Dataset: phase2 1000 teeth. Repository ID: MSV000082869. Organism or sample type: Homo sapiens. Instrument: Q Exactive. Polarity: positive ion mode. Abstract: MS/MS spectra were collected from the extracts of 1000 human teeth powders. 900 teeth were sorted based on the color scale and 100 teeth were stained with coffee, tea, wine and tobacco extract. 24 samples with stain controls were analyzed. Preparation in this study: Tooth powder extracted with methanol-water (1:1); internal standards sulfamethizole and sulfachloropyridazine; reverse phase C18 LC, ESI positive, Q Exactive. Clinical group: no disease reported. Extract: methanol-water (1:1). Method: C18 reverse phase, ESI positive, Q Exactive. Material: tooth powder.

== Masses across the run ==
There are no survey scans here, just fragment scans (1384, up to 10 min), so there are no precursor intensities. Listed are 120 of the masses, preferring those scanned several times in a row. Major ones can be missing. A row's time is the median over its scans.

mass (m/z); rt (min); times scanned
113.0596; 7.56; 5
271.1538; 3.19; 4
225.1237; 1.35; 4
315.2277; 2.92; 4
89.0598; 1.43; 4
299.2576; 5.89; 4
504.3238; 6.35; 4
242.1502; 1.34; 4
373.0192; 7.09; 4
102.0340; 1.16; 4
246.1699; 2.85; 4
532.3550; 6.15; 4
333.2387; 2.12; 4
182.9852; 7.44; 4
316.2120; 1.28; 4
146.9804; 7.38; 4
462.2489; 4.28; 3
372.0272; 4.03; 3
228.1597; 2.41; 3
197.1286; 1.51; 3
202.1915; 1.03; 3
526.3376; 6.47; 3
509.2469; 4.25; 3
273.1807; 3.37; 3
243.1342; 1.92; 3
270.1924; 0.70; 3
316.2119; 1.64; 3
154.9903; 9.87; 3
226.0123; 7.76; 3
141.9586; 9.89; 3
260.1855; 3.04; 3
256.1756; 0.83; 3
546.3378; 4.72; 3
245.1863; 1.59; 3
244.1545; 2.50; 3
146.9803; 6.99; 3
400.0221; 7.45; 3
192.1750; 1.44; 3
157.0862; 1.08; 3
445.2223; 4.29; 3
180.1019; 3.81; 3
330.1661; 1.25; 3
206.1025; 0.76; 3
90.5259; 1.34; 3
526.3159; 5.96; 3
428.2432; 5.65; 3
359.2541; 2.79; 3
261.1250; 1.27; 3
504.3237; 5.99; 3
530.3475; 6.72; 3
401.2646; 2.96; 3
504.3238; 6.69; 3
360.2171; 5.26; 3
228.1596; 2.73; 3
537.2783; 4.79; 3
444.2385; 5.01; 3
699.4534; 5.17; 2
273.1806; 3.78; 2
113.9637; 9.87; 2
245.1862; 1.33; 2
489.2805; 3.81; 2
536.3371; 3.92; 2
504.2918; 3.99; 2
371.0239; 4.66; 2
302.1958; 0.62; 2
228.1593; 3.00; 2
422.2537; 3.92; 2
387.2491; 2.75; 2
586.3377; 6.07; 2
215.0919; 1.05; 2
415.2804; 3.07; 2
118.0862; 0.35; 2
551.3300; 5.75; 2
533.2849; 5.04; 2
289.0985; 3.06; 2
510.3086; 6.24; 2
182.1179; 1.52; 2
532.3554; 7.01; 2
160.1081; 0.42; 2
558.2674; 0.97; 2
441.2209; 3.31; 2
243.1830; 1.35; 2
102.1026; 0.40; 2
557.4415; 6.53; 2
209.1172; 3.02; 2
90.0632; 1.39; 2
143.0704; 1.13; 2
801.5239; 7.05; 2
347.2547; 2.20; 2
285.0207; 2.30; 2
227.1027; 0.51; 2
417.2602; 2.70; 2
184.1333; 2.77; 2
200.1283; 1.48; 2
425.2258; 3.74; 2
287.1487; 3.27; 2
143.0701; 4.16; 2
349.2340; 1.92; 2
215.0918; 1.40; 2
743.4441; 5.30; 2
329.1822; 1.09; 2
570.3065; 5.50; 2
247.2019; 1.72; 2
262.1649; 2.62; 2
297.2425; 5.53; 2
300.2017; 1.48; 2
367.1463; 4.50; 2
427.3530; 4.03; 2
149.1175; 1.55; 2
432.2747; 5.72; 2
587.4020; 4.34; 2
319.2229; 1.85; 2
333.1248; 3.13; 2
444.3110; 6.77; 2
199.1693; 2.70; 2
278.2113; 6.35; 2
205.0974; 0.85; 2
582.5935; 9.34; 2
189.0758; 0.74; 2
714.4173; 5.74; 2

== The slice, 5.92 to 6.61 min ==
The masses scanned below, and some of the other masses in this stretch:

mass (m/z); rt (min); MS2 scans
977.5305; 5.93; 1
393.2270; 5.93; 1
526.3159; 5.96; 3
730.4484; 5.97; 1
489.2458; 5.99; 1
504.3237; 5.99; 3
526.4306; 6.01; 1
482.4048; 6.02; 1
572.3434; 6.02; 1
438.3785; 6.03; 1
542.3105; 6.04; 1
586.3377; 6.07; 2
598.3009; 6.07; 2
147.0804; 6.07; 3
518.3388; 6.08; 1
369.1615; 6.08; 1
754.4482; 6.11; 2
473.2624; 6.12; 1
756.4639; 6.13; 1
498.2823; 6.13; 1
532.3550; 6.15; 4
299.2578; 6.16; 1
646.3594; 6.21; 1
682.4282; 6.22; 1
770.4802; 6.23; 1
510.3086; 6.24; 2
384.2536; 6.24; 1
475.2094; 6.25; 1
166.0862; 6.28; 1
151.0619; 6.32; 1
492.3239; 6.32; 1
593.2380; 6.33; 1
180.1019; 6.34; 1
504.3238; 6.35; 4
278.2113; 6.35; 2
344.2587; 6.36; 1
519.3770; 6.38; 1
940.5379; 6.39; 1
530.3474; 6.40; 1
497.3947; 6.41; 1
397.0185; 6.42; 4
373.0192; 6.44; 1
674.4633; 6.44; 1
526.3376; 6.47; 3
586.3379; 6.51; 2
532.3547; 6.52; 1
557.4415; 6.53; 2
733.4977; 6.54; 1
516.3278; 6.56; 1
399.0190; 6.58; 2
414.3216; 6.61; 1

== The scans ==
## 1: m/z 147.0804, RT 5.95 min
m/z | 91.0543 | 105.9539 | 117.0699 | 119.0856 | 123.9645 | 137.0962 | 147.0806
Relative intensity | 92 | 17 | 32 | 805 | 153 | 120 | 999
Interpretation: Composition C10H11O+; not identified further.
Fragment ions: 147.0806 C10H11O+ precursor; 119.0856 C9H11+ (loss of CO); 117.0699 C9H9+ (loss of CH2O); 91.0543 C7H7+ (loss of C3H4O)

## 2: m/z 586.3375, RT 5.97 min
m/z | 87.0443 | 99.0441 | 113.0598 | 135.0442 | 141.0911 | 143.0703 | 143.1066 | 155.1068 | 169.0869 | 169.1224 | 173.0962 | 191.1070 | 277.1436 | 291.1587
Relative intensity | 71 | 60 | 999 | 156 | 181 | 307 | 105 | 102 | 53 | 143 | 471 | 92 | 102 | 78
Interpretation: C33H48NO8+; most likely C33H44O8 as [M+NH4]+. No structure assigned.
Fragment ions: 291.1587 C17H23O4+; 277.1436 C16H21O4+; 191.1070 C12H15O2+; 173.0962 C12H13O+; 169.1224 C10H17O2+; 169.0869 C9H13O3+; 155.1068 C9H15O2+; 143.1066 C8H15O2+; 143.0703 C7H11O3+; 141.0911 C8H13O2+; 135.0442 C8H7O2+; 113.0598 C6H9O2+; 99.0441 C5H7O2+; 87.0443 C4H7O2+

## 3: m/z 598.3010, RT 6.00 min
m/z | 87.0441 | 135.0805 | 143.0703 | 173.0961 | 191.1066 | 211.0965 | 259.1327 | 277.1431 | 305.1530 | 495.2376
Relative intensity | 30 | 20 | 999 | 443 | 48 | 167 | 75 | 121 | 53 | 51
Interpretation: Tentatively C=C(C)C(=O)OCC(O)COc1ccc(C(C)(C)c2ccc(OCC(COC(=O)C(=C)C)OC(=O)C(=C)C)cc2)cc1 (C33H40O9, [M+NH4]+).
Structure candidates for C33H40O9 [M+NH4]+, most likely first: 70% C=C(C)C(=O)OCC(O)COc1ccc(C(C)(C)c2ccc(OCC(COC(=O)C(=C)C)OC(=O)C(=C)C)cc2)cc1; 5% C=C(C)OC(=O)CC(O)COc1ccc(C(C)(C)c2ccc(OCC(COC(=O)C(=C)C)OC(=O)C(=C)C)cc2)cc1; 25% other
Fragment ions: 495.2376 C29H35O7+ (loss of C4H9NO2); 305.1530 C21H21O2+; 277.1431 C16H21O4+; 259.1327 C16H19O3+; 211.0965 C11H15O4+; 191.1066 C12H15O2+; 173.0961 C12H13O+; 143.0703 C7H11O3+

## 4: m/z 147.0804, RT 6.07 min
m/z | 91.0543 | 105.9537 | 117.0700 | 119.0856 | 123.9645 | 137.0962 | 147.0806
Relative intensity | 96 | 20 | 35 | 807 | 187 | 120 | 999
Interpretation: Composition C10H11O+; not identified further.
Fragment ions: 147.0806 C10H11O+ precursor; 119.0856 C9H11+ (loss of CO); 117.0700 C9H9+ (loss of CH2O); 91.0543 C7H7+ (loss of C3H4O)

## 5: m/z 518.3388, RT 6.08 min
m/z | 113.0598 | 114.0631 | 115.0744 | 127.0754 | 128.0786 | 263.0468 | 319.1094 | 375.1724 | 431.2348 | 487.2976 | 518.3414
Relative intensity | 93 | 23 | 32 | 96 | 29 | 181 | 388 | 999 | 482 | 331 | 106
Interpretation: Precursor loses CH5N to 487.2976. Tentative formulas, best first: C32H44N3O3+, score 0.10. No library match.

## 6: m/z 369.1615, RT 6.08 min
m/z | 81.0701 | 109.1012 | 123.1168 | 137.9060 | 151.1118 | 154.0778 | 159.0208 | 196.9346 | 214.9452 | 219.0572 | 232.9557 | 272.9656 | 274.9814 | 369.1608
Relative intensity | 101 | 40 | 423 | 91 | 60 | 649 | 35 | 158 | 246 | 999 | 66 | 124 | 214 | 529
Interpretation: Fragments with one fitting formula: 123.1168 C9H15+, 81.0701 C6H9+. Tentative formulas, best first: C23H26ClO2+, score 0.47. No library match.

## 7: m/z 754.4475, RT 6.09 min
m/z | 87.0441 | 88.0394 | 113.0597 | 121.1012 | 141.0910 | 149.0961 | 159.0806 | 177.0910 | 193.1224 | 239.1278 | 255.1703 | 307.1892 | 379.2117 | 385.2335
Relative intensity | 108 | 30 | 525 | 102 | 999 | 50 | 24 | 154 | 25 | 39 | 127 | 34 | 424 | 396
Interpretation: Fragments with one fitting formula: 121.1012 C9H13+, 87.0441 C4H7O2+. Formula: undetermined. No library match.

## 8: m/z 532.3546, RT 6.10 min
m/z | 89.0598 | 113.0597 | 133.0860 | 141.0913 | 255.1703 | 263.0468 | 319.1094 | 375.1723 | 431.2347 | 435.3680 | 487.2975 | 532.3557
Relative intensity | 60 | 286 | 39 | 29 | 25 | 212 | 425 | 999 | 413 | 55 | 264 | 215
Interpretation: Tentative composition C24H54NO9S+. A better scan would help confirm this.

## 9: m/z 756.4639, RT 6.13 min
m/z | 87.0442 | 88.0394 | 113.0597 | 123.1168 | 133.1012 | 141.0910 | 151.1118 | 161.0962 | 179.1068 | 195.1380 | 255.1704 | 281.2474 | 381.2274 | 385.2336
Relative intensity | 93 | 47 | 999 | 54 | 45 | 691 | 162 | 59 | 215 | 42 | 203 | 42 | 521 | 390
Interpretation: Fragments with one fitting formula: 123.1168 C9H15+, 87.0442 C4H7O2+. Tentative formulas, best first: C38H66N3O12+, score 0.12. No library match.

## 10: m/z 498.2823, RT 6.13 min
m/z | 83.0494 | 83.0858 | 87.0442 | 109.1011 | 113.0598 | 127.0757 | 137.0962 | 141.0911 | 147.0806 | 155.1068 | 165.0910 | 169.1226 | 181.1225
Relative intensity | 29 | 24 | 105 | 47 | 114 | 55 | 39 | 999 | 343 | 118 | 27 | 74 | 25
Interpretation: Tentative composition C29H40NO6+. A better scan would help confirm this.
Structure candidates for C29H36O6 [M+NH4]+, most likely first: 27% C=C(C)C(=O)OCCCOc1ccc(C(C)(C)c2ccc(OCCCOC(=O)C(=C)C)cc2)cc1; 5% CC=C(O)C(=O)CCCOc1ccc(C(C)(C)c2ccc(OCCCC(=O)C(O)=CC)cc2)cc1; 4% C=C(C)C(=O)OC(C)COc1ccc(C(C)(C)c2ccc(OCC(C)OC(=O)C(=C)C)cc2)cc1; 3% CCC(=O)C(=O)CCCOc1ccc(C(C)(C)c2ccc(OCCCC(=O)C(=O)CC)cc2)cc1; 61% other
Fragment ions: 169.1226 C10H17O2+; 155.1068 C9H15O2+; 147.0806 C10H11O+; 141.0911 C8H13O2+; 127.0757 C7H11O2+; 113.0598 C6H9O2+; 109.1011 C8H13+; 87.0442 C4H7O2+

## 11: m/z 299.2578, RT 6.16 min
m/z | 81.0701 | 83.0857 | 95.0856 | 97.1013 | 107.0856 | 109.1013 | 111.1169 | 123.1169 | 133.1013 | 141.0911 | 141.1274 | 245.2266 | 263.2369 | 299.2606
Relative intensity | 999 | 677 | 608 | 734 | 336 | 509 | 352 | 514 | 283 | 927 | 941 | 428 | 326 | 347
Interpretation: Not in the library, but it fragments like FA 18:2 offset by +18.0106 = +H2O. That gives C18H35O3+. Suggests water added: a hydrated form, or a less dehydrated ion of the same compound. The scaffold is a hypothesis.
Fragment ions: 299.2606 C18H35O3+ precursor; 263.2369 C18H31O+ (loss of 2 H2O); 245.2266 C18H29+ (loss of 3 H2O); 141.1274 C9H17O+ (loss of C9H18O2); 141.0911 C8H13O2+ (loss of C10H22O); 133.1013 C10H13+; 123.1169 C9H15+ (loss of C9H20O3); 111.1169 C8H15+ (loss of C10H20O3); 109.1013 C8H13+ (loss of C10H22O3); 107.0856 C8H11+; 97.1013 C7H13+; 95.0856 C7H11+; 83.0857 C6H11+; 81.0701 C6H9+

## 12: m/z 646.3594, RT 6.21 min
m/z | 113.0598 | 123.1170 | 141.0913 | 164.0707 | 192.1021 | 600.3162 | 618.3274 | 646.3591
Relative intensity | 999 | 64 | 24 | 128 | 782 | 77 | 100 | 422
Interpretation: Composition C35H52NO10+; not identified further. Likely class: Benzene and substituted derivatives. A better scan would help confirm this.
Fragment ions: 646.3591 C35H52NO10+ precursor; 618.3274 C33H48NO10+ (loss of C2H4); 600.3162 C33H46NO9+ (loss of C2H6O); 192.1021 C11H14NO2+; 164.0707 C9H10NO2+; 123.1170 C9H15+; 113.0598 C6H9O2+

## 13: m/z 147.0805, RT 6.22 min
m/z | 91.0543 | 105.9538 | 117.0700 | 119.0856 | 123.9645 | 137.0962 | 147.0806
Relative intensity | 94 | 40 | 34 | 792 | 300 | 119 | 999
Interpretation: Composition C10H11O+; not identified further.
Fragment ions: 147.0806 C10H11O+ precursor; 119.0856 C9H11+ (loss of CO); 117.0700 C9H9+ (loss of CH2O); 91.0543 C7H7+ (loss of C3H4O)

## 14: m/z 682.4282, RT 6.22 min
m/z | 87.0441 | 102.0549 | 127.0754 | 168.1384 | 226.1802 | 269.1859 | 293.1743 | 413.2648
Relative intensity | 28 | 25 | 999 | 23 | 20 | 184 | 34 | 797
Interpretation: Tentative formulas, best first: C35H60N3O10+, score 0.15. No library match.

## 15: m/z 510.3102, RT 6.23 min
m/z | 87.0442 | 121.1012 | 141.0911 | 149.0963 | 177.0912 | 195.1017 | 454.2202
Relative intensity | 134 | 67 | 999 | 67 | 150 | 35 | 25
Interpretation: Fragments with one fitting formula: 149.0963 C10H13O+, 121.1012 C9H13+, 87.0442 C4H7O2+. Tentative formulas, best first: C24H48NO8S+, score 0.25. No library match.

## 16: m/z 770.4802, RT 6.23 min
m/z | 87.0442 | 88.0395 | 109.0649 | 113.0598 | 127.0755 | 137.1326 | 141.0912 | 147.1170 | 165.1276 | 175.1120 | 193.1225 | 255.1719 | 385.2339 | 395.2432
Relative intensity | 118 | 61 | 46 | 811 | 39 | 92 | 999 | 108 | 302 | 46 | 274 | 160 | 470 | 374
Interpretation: Fragments with one fitting formula: 165.1276 C11H17O+, 147.1170 C11H15+, 141.0912 C8H13O2+, 137.1326 C10H17+, 113.0598 C6H9O2+, 88.0395 C3H6NO2+, 87.0442 C4H7O2+. Formula: undetermined. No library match.

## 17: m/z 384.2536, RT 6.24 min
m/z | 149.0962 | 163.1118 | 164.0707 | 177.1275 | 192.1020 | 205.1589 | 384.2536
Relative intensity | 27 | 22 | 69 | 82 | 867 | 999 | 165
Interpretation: C24H34NO3+; most likely C24H33NO3 as [M+H]+. No structure assigned.
Fragment ions: 384.2536 C24H34NO3+ precursor; 205.1589 C14H21O+ (loss of C10H13NO2); 192.1020 C11H14NO2+ (loss of C13H20O); 177.1275 C12H17O+; 164.0707 C9H10NO2+

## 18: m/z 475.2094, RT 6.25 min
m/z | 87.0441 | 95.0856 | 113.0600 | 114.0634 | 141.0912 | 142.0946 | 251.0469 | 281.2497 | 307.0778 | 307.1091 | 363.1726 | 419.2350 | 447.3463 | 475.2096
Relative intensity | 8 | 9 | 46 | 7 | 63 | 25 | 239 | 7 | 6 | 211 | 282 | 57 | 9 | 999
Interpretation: Fragments with one fitting formula: 141.0912 C8H13O2+, 113.0600 C6H9O2+. Formula: undetermined. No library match.

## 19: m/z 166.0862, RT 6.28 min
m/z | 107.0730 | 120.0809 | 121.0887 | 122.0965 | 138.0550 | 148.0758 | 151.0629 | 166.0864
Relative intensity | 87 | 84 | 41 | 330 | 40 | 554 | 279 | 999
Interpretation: Composition C9H12NO2+; not identified further. Likely class: Benzene and substituted derivatives.
Fragment ions: 166.0864 C9H12NO2+ precursor; 151.0629 C8H9NO2+•; 148.0758 C9H10NO+ (loss of H2O); 138.0550 C7H8NO2+ (loss of C2H4); 122.0965 C8H12N+ (loss of CO2); 120.0809 C8H10N+ (loss of CH2O2); 107.0730 C7H9N+•

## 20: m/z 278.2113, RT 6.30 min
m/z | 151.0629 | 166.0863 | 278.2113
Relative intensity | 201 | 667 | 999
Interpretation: Best structure, with high confidence: 2-Ethylhexyl 4-(dimethylamino)benzoate, CCCCC(CC)COC(=O)c1ccc(N(C)C)cc1 (C17H27NO2, [M+H]+).
Structure candidates for C17H27NO2 [M+H]+, most likely first: 93% 2-Ethylhexyl 4-(dimethylamino)benzoate, CCCCC(CC)COC(=O)c1ccc(N(C)C)cc1; 7% other
Fragment ions: 278.2113 C17H28NO2+ precursor; 166.0863 C9H12NO2+ (piece *OC(=O)c1ccc(N(C)C)cc1); 151.0629 C8H9NO2+•

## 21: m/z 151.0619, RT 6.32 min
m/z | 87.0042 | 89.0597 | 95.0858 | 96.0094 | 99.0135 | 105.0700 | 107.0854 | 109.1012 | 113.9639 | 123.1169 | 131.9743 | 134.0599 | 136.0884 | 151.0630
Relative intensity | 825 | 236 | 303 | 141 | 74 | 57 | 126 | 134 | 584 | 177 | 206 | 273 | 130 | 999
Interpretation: Fragments with one fitting formula: 105.0700 C8H9+, 89.0597 C4H9O2+. Possible markers: 89.0597 (polyethylene glycol unit). Formula: undetermined. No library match.

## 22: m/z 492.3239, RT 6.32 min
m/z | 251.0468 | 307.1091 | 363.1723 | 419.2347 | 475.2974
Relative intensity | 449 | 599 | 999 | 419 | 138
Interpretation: Tentatively bis(2,4-ditert-butylphenyl) hydrogen phosphate, CC(C)(C)c1ccc(OP(=O)(O)Oc2ccc(C(C)(C)C)cc2C(C)(C)C)c(C(C)(C)C)c1 (C28H43O4P, [M+NH4]+).
Structure candidates for C28H43O4P [M+NH4]+, most likely first: 64% bis(2,4-ditert-butylphenyl) hydrogen phosphate, CC(C)(C)c1ccc(OP(=O)(O)Oc2ccc(C(C)(C)C)cc2C(C)(C)C)c(C(C)(C)C)c1; 4% bis(2,6-ditert-butylphenyl) hydrogen phosphate, CC(C)(C)c1cccc(C(C)(C)C)c1OP(=O)(O)Oc1c(C(C)(C)C)cccc1C(C)(C)C; 3% bis(3,5-ditert-butylphenyl) hydrogen phosphate, CC(C)(C)c1cc(OP(=O)(O)Oc2cc(C(C)(C)C)cc(C(C)(C)C)c2)cc(C(C)(C)C)c1; 29% other
Fragment ions: 475.2974 C28H44O4P+ (loss of NH3); 419.2347 C24H36O4P+ (loss of C4H11N); 363.1723 C20H28O4P+ (loss of C8H19N); 307.1091 C16H20O4P+ (loss of C12H27N); 251.0468 C12H12O4P+

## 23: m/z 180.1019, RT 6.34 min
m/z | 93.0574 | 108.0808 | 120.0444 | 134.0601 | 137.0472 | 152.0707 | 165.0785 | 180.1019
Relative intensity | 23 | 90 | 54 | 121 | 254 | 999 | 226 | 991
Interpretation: Tentatively ethyl 4-(methylamino)benzoate, CCOC(=O)c1ccc(NC)cc1 (C10H13NO2, [M+H]+).
Structure candidates for C10H13NO2 [M+H]+, most likely first: 54% ethyl 4-(methylamino)benzoate, CCOC(=O)c1ccc(NC)cc1; 46% other
Fragment ions: 180.1019 C10H14NO2+ precursor; 165.0785 C9H11NO2+•; 152.0707 C8H10NO2+ (loss of C2H4); 137.0472 C7H7NO2+•; 134.0601 C8H8NO+ (loss of C2H6O); 120.0444 C7H6NO+ (loss of C3H8O); 108.0808 C7H10N+ (loss of C3H4O2)

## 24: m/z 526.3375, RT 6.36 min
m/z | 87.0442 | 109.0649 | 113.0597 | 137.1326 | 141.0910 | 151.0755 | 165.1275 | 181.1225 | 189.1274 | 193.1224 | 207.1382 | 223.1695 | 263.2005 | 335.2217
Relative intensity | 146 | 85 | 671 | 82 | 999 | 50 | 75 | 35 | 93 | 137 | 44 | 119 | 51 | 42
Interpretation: Tentative composition C28H48NO8+.
Fragment ions: 335.2217 C20H31O4+ (loss of C8H17NO4); 263.2005 C17H27O2+; 223.1695 C14H23O2+; 207.1382 C13H19O2+; 193.1224 C12H17O2+; 189.1274 C13H17O+; 165.1275 C11H17O+; 151.0755 C9H11O2+; 141.0910 C8H13O2+; 137.1326 C10H17+; 113.0597 C6H9O2+; 109.0649 C7H9O+; 87.0442 C4H7O2+

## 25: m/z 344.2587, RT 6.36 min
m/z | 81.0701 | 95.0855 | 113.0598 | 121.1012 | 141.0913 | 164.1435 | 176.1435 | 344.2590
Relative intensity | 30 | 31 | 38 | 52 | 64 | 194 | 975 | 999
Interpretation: Composition C22H34NO2+; not identified further.
Structure candidates for C22H33NO2 [M+H]+, most likely first: 16% CC12CCC(C(=CNCC3C(=O)C4(C)CCC3C4(C)C)C1=O)C2(C)C; 4% CCOC(=O)C1(C)CCCC2(C)C3CC=C(C)CC3(CC#N)CCC12; 80% other
Fragment ions: 344.2590 C22H34NO2+ precursor; 176.1435 C12H18N+ (loss of C10H16O2); 164.1435 C11H18N+ (loss of C11H16O2); 141.0913 C8H13O2+; 121.1012 C9H13+

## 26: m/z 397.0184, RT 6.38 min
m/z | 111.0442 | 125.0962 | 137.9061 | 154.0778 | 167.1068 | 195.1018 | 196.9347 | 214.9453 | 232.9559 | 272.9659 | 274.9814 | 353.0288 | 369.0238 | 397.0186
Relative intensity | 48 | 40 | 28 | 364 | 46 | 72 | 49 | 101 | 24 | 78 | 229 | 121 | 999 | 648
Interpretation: Precursor loses CO to 369.0238, CO2 to 353.0288. Tentative formulas, best first: C19H14BrN2O3+, score 0.09. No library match.

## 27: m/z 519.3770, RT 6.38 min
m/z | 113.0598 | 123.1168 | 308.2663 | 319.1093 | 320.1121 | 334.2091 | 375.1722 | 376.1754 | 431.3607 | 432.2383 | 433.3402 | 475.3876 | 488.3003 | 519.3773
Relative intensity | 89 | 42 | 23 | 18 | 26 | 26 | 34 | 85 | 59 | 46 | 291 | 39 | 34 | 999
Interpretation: Precursor loses CO2 to 475.3876. Fragments with one fitting formula: 123.1168 C9H15+. Formula: undetermined. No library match.

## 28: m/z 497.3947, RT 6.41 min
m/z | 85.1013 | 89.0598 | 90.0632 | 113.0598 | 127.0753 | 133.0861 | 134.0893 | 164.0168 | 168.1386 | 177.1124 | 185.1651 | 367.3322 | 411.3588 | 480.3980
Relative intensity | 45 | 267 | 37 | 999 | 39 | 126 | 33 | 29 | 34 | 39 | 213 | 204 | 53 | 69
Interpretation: Tentative composition C28H53N2O5+. Another ion of the same compound would help confirm this.
Fragment ions: 411.3588 C24H47N2O3+ (loss of C4H6O2); 367.3322 C22H43N2O2+ (loss of C6H10O3); 185.1651 C10H21N2O+; 113.0598 C6H9O2+; 85.1013 C6H13+

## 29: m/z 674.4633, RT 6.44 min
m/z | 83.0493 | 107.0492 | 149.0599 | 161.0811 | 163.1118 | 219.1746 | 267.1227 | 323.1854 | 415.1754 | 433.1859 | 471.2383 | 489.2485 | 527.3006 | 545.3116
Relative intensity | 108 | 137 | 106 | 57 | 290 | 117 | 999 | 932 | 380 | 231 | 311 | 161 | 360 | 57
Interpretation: Likely CC(C)(C)c1cc(CCC(=O)OCC(CO)(CO)COC(=O)CCc2cc(C(C)(C)C)c(O)c(C(C)(C)C)c2)cc(C(C)(C)C)c1O (C39H60O8, [M+NH4]+).
Structure candidates for C39H60O8 [M+NH4]+, most likely first: 77% CC(C)(C)c1cc(CCC(=O)OCC(CO)(CO)COC(=O)CCc2cc(C(C)(C)C)c(O)c(C(C)(C)C)c2)cc(C(C)(C)C)c1O; 23% other
Fragment ions: 545.3116 C31H45O8+ (loss of C8H19N); 489.2485 C27H37O8+ (loss of C12H27N); 433.1859 C23H29O8+; 323.1854 C18H27O5+; 267.1227 C14H19O5+; 219.1746 C15H23O+ (piece *Cc1cc(C(C)(C)C)c(O)c(C(C)(C)C)c1); 163.1118 C11H15O+; 161.0811 C7H13O4+; 149.0599 C9H9O2+; 107.0492 C7H7O+ hydroxybenzyl; 83.0493 C5H7O+

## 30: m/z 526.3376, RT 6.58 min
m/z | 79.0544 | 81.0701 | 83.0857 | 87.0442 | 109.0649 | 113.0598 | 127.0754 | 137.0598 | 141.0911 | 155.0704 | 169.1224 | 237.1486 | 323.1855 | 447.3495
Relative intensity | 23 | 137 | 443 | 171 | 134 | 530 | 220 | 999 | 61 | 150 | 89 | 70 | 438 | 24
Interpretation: C28H48NO8+; most likely C28H44O8 as [M+NH4]+. No structure assigned.
Fragment ions: 323.1855 C18H27O5+; 237.1486 C14H21O3+; 169.1224 C10H17O2+; 155.0704 C8H11O3+; 141.0911 C8H13O2+; 137.0598 C8H9O2+; 127.0754 C7H11O2+; 113.0598 C6H9O2+; 109.0649 C7H9O+; 87.0442 C4H7O2+; 83.0857 C6H11+; 81.0701 C6H9+

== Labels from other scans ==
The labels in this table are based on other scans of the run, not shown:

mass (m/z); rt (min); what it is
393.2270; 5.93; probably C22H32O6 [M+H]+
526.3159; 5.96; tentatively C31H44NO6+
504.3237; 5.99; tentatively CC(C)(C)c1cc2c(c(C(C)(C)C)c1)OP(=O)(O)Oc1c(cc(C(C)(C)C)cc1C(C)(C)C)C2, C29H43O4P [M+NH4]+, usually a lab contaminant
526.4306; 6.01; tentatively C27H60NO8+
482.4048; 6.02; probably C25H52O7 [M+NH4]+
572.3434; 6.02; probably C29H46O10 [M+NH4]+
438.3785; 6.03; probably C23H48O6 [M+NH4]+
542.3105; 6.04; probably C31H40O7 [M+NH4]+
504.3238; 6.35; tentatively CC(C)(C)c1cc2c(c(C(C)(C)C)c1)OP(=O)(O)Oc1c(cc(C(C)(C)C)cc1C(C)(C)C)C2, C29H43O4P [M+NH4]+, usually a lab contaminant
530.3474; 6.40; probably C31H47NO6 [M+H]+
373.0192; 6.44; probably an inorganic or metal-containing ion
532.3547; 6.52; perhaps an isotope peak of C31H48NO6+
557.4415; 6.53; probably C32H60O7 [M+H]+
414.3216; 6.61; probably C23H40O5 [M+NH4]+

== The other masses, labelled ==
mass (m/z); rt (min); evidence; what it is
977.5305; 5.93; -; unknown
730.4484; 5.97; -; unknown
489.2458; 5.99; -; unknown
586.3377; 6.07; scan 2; probably C33H44O8 [M+NH4]+
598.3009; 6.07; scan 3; tentatively C=C(C)C(=O)OCC(O)COc1ccc(C(C)(C)c2ccc(OCC(COC(=O)C(=C)C)OC(=O)C(=C)C)cc2)cc1, C33H40O9 [M+NH4]+
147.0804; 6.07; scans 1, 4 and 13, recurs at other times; C10H11O+ (perhaps background, or a peak's tail)
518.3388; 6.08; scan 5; unknown
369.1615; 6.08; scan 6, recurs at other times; unknown (perhaps background, or a peak's tail)
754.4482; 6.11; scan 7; unknown
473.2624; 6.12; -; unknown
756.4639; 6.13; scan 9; unknown
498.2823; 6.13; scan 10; tentatively C29H40NO6+
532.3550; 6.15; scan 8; tentatively C24H54NO9S+
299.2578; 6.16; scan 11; C18H35O3+
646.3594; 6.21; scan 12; probably C35H52NO10+
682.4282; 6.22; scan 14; unknown
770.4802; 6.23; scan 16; unknown
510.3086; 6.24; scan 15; unknown
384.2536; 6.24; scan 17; probably C24H33NO3 [M+H]+
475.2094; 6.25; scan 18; unknown
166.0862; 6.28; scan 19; C9H12NO2+
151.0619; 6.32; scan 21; unknown
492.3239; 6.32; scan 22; tentatively bis(2,4-ditert-butylphenyl) hydrogen phosphate, C28H43O4P [M+NH4]+, usually a lab contaminant
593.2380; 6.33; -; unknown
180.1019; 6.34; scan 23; tentatively ethyl 4-(methylamino)benzoate, C10H13NO2 [M+H]+
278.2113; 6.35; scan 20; 2-Ethylhexyl 4-(dimethylamino)benzoate, C17H27NO2 [M+H]+
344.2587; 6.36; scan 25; C22H34NO2+
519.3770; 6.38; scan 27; unknown
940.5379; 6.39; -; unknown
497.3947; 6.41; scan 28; tentatively C28H53N2O5+
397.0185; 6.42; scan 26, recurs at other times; unknown (perhaps background, or a peak's tail)
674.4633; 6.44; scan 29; likely CC(C)(C)c1cc(CCC(=O)OCC(CO)(CO)COC(=O)CCc2cc(C(C)(C)C)c(O)c(C(C)(C)C)c2)cc(C(C)(C)C)c1O, C39H60O8 [M+NH4]+, usually a lab contaminant
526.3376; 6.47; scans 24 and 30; probably C28H44O8 [M+NH4]+
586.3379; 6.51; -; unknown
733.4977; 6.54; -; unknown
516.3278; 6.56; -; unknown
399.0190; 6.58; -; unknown